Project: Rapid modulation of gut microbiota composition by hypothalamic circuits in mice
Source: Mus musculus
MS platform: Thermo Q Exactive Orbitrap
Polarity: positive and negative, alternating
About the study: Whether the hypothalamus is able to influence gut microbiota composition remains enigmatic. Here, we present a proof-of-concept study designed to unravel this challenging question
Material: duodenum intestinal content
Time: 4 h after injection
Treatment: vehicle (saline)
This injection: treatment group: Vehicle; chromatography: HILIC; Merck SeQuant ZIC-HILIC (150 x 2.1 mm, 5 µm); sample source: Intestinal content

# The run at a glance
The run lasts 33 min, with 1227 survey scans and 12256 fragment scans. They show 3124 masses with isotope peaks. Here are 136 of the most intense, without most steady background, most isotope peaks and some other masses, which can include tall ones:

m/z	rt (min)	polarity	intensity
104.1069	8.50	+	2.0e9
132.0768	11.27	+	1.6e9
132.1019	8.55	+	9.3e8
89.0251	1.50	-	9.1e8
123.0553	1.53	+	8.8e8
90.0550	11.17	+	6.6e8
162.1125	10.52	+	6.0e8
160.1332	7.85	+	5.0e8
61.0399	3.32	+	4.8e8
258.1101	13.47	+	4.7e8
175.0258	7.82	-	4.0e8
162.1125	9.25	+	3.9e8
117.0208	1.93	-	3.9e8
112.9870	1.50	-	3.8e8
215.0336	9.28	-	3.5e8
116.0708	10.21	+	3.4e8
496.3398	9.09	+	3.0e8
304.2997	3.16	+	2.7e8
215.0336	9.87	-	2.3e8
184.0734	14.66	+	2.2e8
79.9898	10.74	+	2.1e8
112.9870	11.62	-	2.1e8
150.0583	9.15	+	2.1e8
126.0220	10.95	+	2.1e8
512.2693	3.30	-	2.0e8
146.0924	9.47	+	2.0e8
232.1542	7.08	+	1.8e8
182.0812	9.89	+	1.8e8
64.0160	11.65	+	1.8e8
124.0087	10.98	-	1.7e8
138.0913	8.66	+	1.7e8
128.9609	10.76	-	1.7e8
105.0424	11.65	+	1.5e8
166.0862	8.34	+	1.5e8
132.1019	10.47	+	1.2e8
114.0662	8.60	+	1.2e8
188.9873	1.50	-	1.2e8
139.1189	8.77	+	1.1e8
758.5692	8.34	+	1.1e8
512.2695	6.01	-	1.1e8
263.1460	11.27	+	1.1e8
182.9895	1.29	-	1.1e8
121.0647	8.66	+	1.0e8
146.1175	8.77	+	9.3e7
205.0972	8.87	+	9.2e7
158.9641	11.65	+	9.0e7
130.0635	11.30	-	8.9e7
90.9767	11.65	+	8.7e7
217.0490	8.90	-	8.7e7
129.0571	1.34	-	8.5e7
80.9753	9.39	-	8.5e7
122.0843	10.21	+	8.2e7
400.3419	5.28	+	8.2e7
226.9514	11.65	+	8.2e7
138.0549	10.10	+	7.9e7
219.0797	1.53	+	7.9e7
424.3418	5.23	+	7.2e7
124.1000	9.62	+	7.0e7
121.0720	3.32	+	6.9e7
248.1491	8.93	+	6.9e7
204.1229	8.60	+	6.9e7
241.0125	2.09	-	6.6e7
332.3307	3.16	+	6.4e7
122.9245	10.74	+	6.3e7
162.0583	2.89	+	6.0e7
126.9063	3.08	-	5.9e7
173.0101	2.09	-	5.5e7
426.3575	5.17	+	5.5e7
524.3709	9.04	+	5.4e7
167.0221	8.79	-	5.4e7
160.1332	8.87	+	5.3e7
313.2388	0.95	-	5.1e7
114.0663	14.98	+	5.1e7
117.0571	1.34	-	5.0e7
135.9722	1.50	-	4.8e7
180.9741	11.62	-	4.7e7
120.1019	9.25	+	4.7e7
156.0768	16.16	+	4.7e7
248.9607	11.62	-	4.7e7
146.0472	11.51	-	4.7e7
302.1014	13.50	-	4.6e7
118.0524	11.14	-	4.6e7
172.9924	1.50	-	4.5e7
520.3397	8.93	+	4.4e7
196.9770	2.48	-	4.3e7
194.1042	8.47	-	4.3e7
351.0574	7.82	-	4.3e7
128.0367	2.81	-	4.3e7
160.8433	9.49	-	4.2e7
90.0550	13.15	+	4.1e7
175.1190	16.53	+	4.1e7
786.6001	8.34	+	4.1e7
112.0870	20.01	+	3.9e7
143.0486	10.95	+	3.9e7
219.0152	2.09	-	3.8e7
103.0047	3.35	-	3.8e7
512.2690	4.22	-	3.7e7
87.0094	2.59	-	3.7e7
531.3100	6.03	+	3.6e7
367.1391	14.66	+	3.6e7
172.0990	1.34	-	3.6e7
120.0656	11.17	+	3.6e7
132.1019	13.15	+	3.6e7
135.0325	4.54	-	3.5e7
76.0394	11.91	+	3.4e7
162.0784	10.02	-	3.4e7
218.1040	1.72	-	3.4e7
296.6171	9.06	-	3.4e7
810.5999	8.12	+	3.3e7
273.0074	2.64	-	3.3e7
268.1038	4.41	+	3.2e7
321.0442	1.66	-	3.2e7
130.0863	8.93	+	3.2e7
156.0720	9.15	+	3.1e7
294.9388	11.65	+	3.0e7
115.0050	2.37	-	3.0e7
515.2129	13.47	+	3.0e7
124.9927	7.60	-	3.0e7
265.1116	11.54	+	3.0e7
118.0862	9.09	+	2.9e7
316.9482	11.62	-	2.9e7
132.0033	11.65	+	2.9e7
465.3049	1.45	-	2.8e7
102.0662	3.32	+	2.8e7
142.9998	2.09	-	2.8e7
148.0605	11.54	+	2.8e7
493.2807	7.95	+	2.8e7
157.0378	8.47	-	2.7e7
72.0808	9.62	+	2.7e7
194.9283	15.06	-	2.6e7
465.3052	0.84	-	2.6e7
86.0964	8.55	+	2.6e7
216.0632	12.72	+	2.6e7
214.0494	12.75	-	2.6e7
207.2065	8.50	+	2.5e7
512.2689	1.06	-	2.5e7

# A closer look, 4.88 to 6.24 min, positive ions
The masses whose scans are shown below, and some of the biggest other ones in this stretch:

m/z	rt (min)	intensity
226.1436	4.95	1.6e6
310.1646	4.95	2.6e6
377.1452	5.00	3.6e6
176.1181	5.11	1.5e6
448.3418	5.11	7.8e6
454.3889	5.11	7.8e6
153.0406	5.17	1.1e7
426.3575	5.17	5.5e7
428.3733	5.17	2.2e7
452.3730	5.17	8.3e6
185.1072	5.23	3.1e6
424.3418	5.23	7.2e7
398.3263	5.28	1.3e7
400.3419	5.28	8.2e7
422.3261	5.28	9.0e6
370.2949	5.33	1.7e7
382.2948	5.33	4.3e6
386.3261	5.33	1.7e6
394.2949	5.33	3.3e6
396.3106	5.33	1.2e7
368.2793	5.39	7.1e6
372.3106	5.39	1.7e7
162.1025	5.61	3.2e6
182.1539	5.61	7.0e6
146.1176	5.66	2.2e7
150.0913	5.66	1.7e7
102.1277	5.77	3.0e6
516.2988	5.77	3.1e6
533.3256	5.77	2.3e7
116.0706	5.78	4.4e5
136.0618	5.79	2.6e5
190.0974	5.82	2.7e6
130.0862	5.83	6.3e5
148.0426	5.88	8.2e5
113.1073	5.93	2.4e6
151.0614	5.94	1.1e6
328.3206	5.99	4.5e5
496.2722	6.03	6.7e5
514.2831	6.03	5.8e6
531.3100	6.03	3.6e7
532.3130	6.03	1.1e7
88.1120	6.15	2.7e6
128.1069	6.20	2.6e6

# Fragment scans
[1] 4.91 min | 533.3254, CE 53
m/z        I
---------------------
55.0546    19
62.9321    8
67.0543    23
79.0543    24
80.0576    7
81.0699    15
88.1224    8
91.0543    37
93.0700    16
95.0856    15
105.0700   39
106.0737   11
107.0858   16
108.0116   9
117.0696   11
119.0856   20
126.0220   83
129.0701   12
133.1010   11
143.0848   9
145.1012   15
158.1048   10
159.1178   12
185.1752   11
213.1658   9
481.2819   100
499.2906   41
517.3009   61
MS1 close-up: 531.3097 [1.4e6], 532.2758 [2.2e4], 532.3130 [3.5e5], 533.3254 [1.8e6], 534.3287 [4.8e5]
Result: Tentative composition C26H49N2O7S+.
Annotated peaks:
- 159.1178 C12H15+
- 145.1012 C11H13+
- 143.0848 C11H11+
- 133.1010 C10H13+
- 129.0701 C10H9+
- 126.0220 C2H8NO3S+
- 119.0856 C9H11+
- 117.0696 C9H9+
- 108.0116 C2H6NO2S+
- 107.0858 C8H11+
- 105.0700 C8H9+
- 95.0856 C7H11+
- 93.0700 C7H9+
- 91.0543 C7H7+
- 81.0699 C6H9+
- 79.0543 C6H7+
- 67.0543 C5H7+
- 55.0546 C4H7+

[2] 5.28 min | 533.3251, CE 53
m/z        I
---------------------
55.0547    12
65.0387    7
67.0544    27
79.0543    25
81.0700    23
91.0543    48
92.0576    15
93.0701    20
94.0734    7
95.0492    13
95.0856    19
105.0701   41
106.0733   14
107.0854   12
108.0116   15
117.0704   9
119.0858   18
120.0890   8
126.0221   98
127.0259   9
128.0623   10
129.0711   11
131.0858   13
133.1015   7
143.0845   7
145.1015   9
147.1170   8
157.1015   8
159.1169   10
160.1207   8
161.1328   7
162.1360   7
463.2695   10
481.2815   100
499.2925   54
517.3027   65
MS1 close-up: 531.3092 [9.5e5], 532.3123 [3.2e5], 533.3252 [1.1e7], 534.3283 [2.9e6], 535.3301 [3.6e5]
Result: Tentative composition C26H49N2O7S+.
Annotated peaks:
- 161.1328 C12H17+
- 159.1169 C12H15+
- 157.1015 C12H13+
- 147.1170 C11H15+
- 145.1015 C11H13+
- 133.1015 C10H13+
- 131.0858 C10H11+
- 128.0623 C10H8+•
- 126.0221 C2H8NO3S+
- 119.0858 C9H11+
- 117.0704 C9H9+
- 108.0116 C2H6NO2S+
- 107.0854 C8H11+
- 105.0701 C8H9+
- 95.0856 C7H11+
- 95.0492 C6H7O+
- 93.0701 C7H9+
- 91.0543 C7H7+
- 81.0700 C6H9+
- 79.0543 C6H7+
- 67.0544 C5H7+
- 65.0387 C5H5+
- 55.0547 C4H7+

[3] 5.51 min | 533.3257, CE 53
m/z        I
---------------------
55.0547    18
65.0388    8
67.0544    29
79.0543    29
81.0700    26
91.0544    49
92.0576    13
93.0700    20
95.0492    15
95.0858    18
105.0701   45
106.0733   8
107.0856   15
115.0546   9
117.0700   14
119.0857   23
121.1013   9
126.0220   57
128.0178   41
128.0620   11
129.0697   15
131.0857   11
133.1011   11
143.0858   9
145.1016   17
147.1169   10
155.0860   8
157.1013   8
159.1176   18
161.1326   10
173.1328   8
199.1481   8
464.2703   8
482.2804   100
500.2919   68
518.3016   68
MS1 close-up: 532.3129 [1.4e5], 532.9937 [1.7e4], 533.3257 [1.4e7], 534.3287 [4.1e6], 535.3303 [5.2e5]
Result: Tentatively Taurocholic acid, CC(CCC(=O)NCCS(=O)(=O)O)C1CCC2C3C(O)CC4CC(O)CCC4(C)C3CC(O)C12C or a related isomer (C26H45NO7S, [M+NH4]+).
Annotated peaks:
- 518.3016 C25H46N2O7S+•
- 500.2919 C25H44N2O6S+•
- 482.2804 C25H42N2O5S+•
- 199.1481 C15H19+
- 173.1328 C13H17+
- 161.1326 C12H17+
- 159.1176 C12H15+
- 157.1013 C12H13+
- 155.0860 C12H11+
- 147.1169 C11H15+
- 145.1016 C11H13+
- 143.0858 C11H11+
- 133.1011 C10H13+
- 131.0857 C10H11+
- 129.0697 C10H9+
- 128.0620 C10H8+•
- 126.0220 C2H8NO3S+
- 121.1013 C9H13+
- 119.0857 C9H11+
- 117.0700 C9H9+
- 115.0546 C9H7+
- 107.0856 C8H11+
- 105.0701 C8H9+
- 95.0858 C7H11+
- 95.0492 C6H7O+
- 93.0700 C7H9+
- 91.0544 C7H7+
- 81.0700 C6H9+
- 79.0543 C6H7+
- 67.0544 C5H7+
- 65.0388 C5H5+
- 55.0547 C4H7+

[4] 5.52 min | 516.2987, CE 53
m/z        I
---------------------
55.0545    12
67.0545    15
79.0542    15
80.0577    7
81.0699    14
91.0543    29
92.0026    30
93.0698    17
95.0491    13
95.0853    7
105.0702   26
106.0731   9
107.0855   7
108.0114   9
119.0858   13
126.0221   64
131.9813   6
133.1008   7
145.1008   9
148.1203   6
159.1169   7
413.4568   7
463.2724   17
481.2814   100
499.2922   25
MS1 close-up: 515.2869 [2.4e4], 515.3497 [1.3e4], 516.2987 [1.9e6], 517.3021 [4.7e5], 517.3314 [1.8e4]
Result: Appears at about the same time as scan 3, and together they fit one molecule, C26H45NO7S, as [M+NH4]+ there and [M+H]+ here. The ion is then C26H46NO7S+.
Annotated peaks:
- 463.2724 C23H43O7S+
- 159.1169 C12H15+
- 145.1008 C11H13+
- 133.1008 C10H13+
- 126.0221 C2H8NO3S+
- 119.0858 C9H11+
- 108.0114 C2H6NO2S+
- 107.0855 C8H11+
- 105.0702 C8H9+
- 95.0853 C7H11+
- 95.0491 C6H7O+
- 93.0698 C7H9+
- 91.0543 C7H7+
- 81.0699 C6H9+
- 79.0542 C6H7+
- 67.0545 C5H7+
- 55.0545 C4H7+

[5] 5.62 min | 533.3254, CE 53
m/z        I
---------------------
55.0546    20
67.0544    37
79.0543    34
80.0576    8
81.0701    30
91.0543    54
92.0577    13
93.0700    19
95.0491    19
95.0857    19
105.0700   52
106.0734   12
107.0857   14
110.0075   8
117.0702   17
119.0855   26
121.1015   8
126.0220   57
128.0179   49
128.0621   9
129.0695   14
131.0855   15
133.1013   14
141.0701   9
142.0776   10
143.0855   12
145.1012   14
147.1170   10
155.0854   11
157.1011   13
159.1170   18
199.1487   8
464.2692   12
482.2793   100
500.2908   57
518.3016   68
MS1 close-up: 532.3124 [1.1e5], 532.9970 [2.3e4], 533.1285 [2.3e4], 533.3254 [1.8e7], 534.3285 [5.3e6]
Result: Tentative composition C26H49N2O7S+.
Annotated peaks:
- 518.3016 C25H46N2O7S+•
- 500.2908 C25H44N2O6S+•
- 464.2692 C22H42NO7S+
- 199.1487 C15H19+
- 159.1170 C12H15+
- 157.1011 C12H13+
- 155.0854 C12H11+
- 147.1170 C11H15+
- 145.1012 C11H13+
- 143.0855 C11H11+
- 141.0701 C11H9+
- 133.1013 C10H13+
- 131.0855 C10H11+
- 129.0695 C10H9+
- 126.0220 C2H8NO3S+
- 121.1015 C9H13+
- 119.0855 C9H11+
- 117.0702 C9H9+
- 107.0857 C8H11+
- 105.0700 C8H9+
- 95.0857 C7H11+
- 95.0491 C6H7O+
- 93.0700 C7H9+
- 91.0543 C7H7+
- 81.0701 C6H9+
- 79.0543 C6H7+
- 67.0544 C5H7+
- 55.0546 C4H7+

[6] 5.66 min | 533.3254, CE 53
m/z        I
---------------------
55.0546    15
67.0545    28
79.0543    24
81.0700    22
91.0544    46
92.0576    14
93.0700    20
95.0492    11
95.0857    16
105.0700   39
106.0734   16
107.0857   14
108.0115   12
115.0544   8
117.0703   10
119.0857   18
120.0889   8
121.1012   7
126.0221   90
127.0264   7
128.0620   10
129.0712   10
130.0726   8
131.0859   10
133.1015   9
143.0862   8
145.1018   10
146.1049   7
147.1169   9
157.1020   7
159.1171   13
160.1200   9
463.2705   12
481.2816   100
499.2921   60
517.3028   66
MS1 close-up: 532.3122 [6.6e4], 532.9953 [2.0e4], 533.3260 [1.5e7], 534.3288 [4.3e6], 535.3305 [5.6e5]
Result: Tentative composition C26H49N2O7S+.
Annotated peaks:
- 159.1171 C12H15+
- 157.1020 C12H13+
- 147.1169 C11H15+
- 145.1018 C11H13+
- 143.0862 C11H11+
- 133.1015 C10H13+
- 131.0859 C10H11+
- 128.0620 C10H8+•
- 126.0221 C2H8NO3S+
- 121.1012 C9H13+
- 119.0857 C9H11+
- 117.0703 C9H9+
- 115.0544 C9H7+
- 108.0115 C2H6NO2S+
- 107.0857 C8H11+
- 105.0700 C8H9+
- 95.0857 C7H11+
- 95.0492 C6H7O+
- 93.0700 C7H9+
- 91.0544 C7H7+
- 81.0700 C6H9+
- 79.0543 C6H7+
- 67.0545 C5H7+
- 55.0546 C4H7+

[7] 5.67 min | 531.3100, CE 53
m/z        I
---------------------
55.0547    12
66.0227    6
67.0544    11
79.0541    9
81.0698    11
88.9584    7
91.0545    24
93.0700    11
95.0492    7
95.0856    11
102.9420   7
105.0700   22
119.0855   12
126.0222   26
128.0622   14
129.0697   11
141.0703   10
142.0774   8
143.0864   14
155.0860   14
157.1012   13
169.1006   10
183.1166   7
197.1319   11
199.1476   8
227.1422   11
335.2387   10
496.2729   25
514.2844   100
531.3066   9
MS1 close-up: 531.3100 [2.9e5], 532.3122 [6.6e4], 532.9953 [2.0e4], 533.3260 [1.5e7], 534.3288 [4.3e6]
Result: Tentative composition C26H47N2O7S+. Another ion of the same compound would help confirm this.
Annotated peaks:
- 531.3066 precursor
- 514.2844 C26H44NO7S+
- 496.2729 C26H42NO6S+
- 199.1476 C15H19+
- 197.1319 C15H17+
- 183.1166 C14H15+
- 169.1006 C13H13+
- 157.1012 C12H13+
- 155.0860 C12H11+
- 143.0864 C11H11+
- 141.0703 C11H9+
- 129.0697 C10H9+
- 128.0622 C10H8+•
- 126.0222 C2H8NO3S+
- 119.0855 C9H11+
- 105.0700 C8H9+
- 95.0856 C7H11+
- 95.0492 C6H7O+
- 93.0700 C7H9+
- 91.0545 C7H7+
- 81.0698 C6H9+
- 79.0541 C6H7+
- 67.0544 C5H7+
- 55.0547 C4H7+

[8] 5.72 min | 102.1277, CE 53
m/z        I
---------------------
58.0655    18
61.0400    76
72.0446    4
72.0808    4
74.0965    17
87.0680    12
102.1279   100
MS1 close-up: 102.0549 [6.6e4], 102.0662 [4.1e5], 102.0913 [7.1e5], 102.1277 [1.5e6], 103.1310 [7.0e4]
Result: The ion is C6H16N+.

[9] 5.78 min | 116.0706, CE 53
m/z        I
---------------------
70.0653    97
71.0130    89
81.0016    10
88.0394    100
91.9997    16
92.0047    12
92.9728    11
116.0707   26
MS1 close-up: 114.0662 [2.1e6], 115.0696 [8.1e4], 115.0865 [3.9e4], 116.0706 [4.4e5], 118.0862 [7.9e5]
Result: C5H10NO2+; most likely C5H9NO2 as [M+H]+. No structure assigned.
Annotated peaks:
- 116.0707 precursor
- 88.0394 C3H6NO2+
- 71.0130 C3H3O2+
- 70.0653 C4H8N+

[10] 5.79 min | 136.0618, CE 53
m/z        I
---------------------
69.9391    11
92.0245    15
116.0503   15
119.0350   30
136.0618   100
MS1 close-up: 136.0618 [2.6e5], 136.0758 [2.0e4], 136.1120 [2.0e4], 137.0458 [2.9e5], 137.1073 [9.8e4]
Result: The ion is C5H6N5+. Class: Imidazopyrimidines.
Annotated peaks:
- 136.0618 precursor
- 119.0350 C5H3N4+
- 92.0245 C4H2N3+

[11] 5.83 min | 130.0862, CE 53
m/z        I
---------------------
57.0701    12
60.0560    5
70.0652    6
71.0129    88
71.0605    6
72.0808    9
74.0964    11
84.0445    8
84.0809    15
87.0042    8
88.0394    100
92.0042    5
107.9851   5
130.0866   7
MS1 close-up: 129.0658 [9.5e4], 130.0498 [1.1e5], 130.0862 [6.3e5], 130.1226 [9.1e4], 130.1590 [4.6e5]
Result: C6H12NO2+; most likely C6H11NO2 as [M+H]+. No structure assigned.
Annotated peaks:
- 130.0866 precursor
- 88.0394 C3H6NO2+
- 84.0809 C5H10N+
- 84.0445 C4H6NO+
- 74.0964 C4H12N+
- 72.0808 C4H10N+
- 71.0129 C3H3O2+
- 70.0652 C4H8N+
- 57.0701 C4H9+
Ranked candidates for C6H11NO2 [M+H]+:
- CC(C)NC(=O)C=CO (in silico): 9%
- 3-propoxyprop-2-enamide, CCCOC=CC(N)=O: 3%
- 3-hydroxy-N-propylprop-2-enamide, CCCNC(=O)C=CO: 3%
- none of these: 85%

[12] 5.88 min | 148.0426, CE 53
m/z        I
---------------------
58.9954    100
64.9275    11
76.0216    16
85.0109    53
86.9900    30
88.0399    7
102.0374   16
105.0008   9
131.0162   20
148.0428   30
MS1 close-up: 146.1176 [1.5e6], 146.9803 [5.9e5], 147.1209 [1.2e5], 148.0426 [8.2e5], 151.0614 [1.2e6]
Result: The ion is C5H10NO2S+. Class: Carboxylic acids and derivatives.
Annotated peaks:
- 148.0428 precursor
- 131.0162 C5H7O2S+
- 105.0008 C3H5O2S+
- 102.0374 C4H8NS+
- 88.0399 C3H6NO2+
- 86.9900 C3H3OS+
- 85.0109 C4H5S+
- 76.0216 C2H6NS+
- 58.9954 C2H3S+

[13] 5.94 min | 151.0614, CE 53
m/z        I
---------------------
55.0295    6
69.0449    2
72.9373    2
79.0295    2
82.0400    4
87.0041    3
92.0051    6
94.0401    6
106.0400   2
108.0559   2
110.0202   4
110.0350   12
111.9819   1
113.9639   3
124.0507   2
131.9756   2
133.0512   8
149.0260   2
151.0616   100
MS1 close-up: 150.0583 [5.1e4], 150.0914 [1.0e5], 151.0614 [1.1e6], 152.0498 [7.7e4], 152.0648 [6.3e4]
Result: The ion is C6H7N4O+.
Annotated peaks:
- 151.0616 precursor
- 133.0512 C6H5N4+
- 124.0507 C5H6N3O+
- 110.0350 C4H4N3O+
- 108.0559 C5H6N3+
- 106.0400 C5H4N3+
- 94.0401 C4H4N3+
- 82.0400 C3H4N3+
- 79.0295 C4H3N2+
- 69.0449 C3H5N2+
- 55.0295 C2H3N2+

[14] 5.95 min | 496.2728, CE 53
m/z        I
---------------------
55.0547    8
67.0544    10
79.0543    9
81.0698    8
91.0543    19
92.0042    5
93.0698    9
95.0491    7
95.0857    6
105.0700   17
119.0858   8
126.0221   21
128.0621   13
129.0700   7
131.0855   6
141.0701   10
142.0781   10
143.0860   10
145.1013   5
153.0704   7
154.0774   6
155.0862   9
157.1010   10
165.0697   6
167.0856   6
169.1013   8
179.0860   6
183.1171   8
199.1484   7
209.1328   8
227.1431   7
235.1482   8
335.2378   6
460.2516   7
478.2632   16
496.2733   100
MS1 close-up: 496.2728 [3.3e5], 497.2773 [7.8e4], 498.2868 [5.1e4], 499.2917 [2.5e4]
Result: This mass peaks at the same time as that of scan 7, and the two masses fit one molecule, C26H43NO7S, as [M+NH4]+ there and [M+H-H2O]+ here. So this ion is probably C26H42NO6S+.
Annotated peaks:
- 496.2733 precursor
- 478.2632 C26H40NO5S+
- 460.2516 C26H38NO4S+
- 335.2378 C24H31O+
- 235.1482 C18H19+
- 227.1431 C16H19O+
- 209.1328 C16H17+
- 199.1484 C15H19+
- 183.1171 C14H15+
- 179.0860 C14H11+
- 169.1013 C13H13+
- 167.0856 C13H11+
- 165.0697 C13H9+
- 157.1010 C12H13+
- 155.0862 C12H11+
- 154.0774 C12H10+•
- 153.0704 C12H9+
- 145.1013 C11H13+
- 143.0860 C11H11+
- 142.0781 C11H10+•
- 141.0701 C11H9+
- 131.0855 C10H11+
- 129.0700 C10H9+
- 128.0621 C10H8+•
- 126.0221 C2H8NO3S+
- 119.0858 C9H11+
- 105.0700 C8H9+
- 95.0857 C7H11+
- 95.0491 C6H7O+
- 93.0698 C7H9+
- 91.0543 C7H7+
- 81.0698 C6H9+
- 79.0543 C6H7+
- 67.0544 C5H7+
- 55.0547 C4H7+

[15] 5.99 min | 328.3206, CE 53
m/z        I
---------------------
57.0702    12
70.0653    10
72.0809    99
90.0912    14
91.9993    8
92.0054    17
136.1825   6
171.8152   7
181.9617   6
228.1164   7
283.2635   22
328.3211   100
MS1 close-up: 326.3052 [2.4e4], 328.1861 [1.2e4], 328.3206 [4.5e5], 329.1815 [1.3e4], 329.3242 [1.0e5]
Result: C20H42NO2+; most likely C20H41NO2 as [M+H]+. No structure assigned. Class: Fatty Acyls.
Annotated peaks:
- 328.3211 precursor
- 283.2635 C18H35O2+
- 90.0912 C4H12NO+
- 72.0809 C4H10N+
- 70.0653 C4H8N+
- 57.0702 C4H9+
Ranked candidates for C20H41NO2 [M+H]+:
- 2-(dimethylamino)ethyl hexadecanoate, CCCCCCCCCCCCCCCC(=O)OCCN(C)C: 16%
- 1-(dimethylamino)ethyl hexadecanoate, CCCCCCCCCCCCCCCC(=O)OC(C)N(C)C: 9%
- none of these: 75%

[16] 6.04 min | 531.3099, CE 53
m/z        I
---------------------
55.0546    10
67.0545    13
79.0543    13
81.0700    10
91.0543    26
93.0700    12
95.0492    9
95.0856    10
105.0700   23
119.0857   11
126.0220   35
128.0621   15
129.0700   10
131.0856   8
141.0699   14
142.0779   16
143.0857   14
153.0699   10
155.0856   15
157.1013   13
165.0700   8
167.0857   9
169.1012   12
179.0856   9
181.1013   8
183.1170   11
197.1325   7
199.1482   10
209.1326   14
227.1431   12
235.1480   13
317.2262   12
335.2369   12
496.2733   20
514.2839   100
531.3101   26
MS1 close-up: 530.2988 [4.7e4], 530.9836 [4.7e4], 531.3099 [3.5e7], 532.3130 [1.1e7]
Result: Tentative composition C26H47N2O7S+. Another ion of the same compound would help confirm this.
Annotated peaks:
- 531.3101 precursor
- 514.2839 C26H44NO7S+
- 496.2733 C26H42NO6S+
- 227.1431 C16H19O+
- 199.1482 C15H19+
- 197.1325 C15H17+
- 183.1170 C14H15+
- 169.1012 C13H13+
- 157.1013 C12H13+
- 155.0856 C12H11+
- 143.0857 C11H11+
- 142.0779 C11H10+•
- 141.0699 C11H9+
- 131.0856 C10H11+
- 129.0700 C10H9+
- 128.0621 C10H8+•
- 126.0220 C2H8NO3S+
- 119.0857 C9H11+
- 105.0700 C8H9+
- 95.0856 C7H11+
- 95.0492 C6H7O+
- 93.0700 C7H9+
- 91.0543 C7H7+
- 81.0700 C6H9+
- 79.0543 C6H7+
- 67.0545 C5H7+
- 55.0546 C4H7+

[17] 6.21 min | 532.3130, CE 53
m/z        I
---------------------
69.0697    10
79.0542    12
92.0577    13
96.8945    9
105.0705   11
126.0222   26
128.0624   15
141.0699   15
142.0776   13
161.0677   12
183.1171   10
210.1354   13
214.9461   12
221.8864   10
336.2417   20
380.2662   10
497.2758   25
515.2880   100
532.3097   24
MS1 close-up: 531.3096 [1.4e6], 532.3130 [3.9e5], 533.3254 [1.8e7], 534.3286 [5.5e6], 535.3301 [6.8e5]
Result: Tentative composition C27H42N5O6+.
Annotated peaks:
- 532.3097 precursor
- 515.2880 C27H39N4O6+
- 497.2758 C27H37N4O5+
- 380.2662 C19H34N5O3+
- 336.2417 C19H32N2O3+•
- 210.1354 C9H16N5O+
- 183.1171 C14H15+
- 161.0677 C4H9N4O3+
- 142.0776 C11H10+•
- 141.0699 C11H9+
- 128.0624 C10H8+•
- 105.0705 C8H9+
- 79.0542 C6H7+
- 69.0697 C5H9+

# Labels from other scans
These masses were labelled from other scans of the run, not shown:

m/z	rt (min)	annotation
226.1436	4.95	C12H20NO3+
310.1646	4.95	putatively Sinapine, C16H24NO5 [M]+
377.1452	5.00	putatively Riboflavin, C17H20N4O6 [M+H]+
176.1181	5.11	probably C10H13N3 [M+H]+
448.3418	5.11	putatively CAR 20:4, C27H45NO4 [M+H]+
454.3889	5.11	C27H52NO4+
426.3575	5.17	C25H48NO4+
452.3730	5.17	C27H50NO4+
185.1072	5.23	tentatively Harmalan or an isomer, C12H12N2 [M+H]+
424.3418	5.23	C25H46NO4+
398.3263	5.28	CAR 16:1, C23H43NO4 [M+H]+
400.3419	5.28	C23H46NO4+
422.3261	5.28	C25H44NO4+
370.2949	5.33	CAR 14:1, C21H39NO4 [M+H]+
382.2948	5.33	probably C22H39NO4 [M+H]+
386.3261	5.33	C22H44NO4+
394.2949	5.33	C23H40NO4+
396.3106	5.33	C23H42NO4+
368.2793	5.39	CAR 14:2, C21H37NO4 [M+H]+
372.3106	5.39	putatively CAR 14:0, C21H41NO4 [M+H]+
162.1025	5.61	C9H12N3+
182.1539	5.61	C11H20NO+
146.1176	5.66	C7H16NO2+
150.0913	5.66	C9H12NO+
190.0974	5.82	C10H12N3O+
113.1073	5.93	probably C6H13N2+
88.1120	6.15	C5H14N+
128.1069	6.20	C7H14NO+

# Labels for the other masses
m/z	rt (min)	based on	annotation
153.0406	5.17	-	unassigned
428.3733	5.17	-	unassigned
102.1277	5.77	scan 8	probably C6H16N+
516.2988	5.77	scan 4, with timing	probably [M+H]+ of the molecule that gives 533.3256 (tentatively Taurocholic acid or an isomer)
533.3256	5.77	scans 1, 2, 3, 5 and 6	tentatively Taurocholic acid or an isomer, C26H45NO7S [M+NH4]+
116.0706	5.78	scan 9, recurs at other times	probably C5H9NO2 [M+H]+ (perhaps background, or a peak's tail)
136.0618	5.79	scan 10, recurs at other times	C5H6N5+ (perhaps background, or a peak's tail)
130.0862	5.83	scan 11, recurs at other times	probably C6H11NO2 [M+H]+ (perhaps background, or a peak's tail)
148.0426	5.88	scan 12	C5H10NO2S+
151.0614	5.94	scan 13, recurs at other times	C6H7N4O+ (perhaps background, or a peak's tail)
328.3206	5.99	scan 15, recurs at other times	probably C20H41NO2 [M+H]+ (perhaps background, or a peak's tail)
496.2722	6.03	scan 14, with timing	probably [M+H-H2O]+ of the molecule that gives 531.3100 (tentatively C26H43NO7S)
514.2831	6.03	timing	probably [M+H]+ of the molecule that gives 531.3100 (tentatively C26H43NO7S)
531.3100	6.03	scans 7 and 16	tentatively C26H47N2O7S+, which with 514.2831 and 496.2722 fits [M+NH4]+ of C26H43NO7S
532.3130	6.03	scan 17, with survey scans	probably an isotope peak of 531.3100, and not the ion that its scan alone suggests

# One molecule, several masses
- At 5.77 min, 2 masses probably come from one molecule, tentatively Taurocholic acid or an isomer (C26H45NO7S): 533.3256 [M+NH4]+ and 516.2988 [M+H]+.
- At 6.03 min, 3 masses probably come from one molecule, C26H43NO7S: 531.3100 [M+NH4]+, 514.2831 [M+H]+ and 496.2722 [M+H-H2O]+.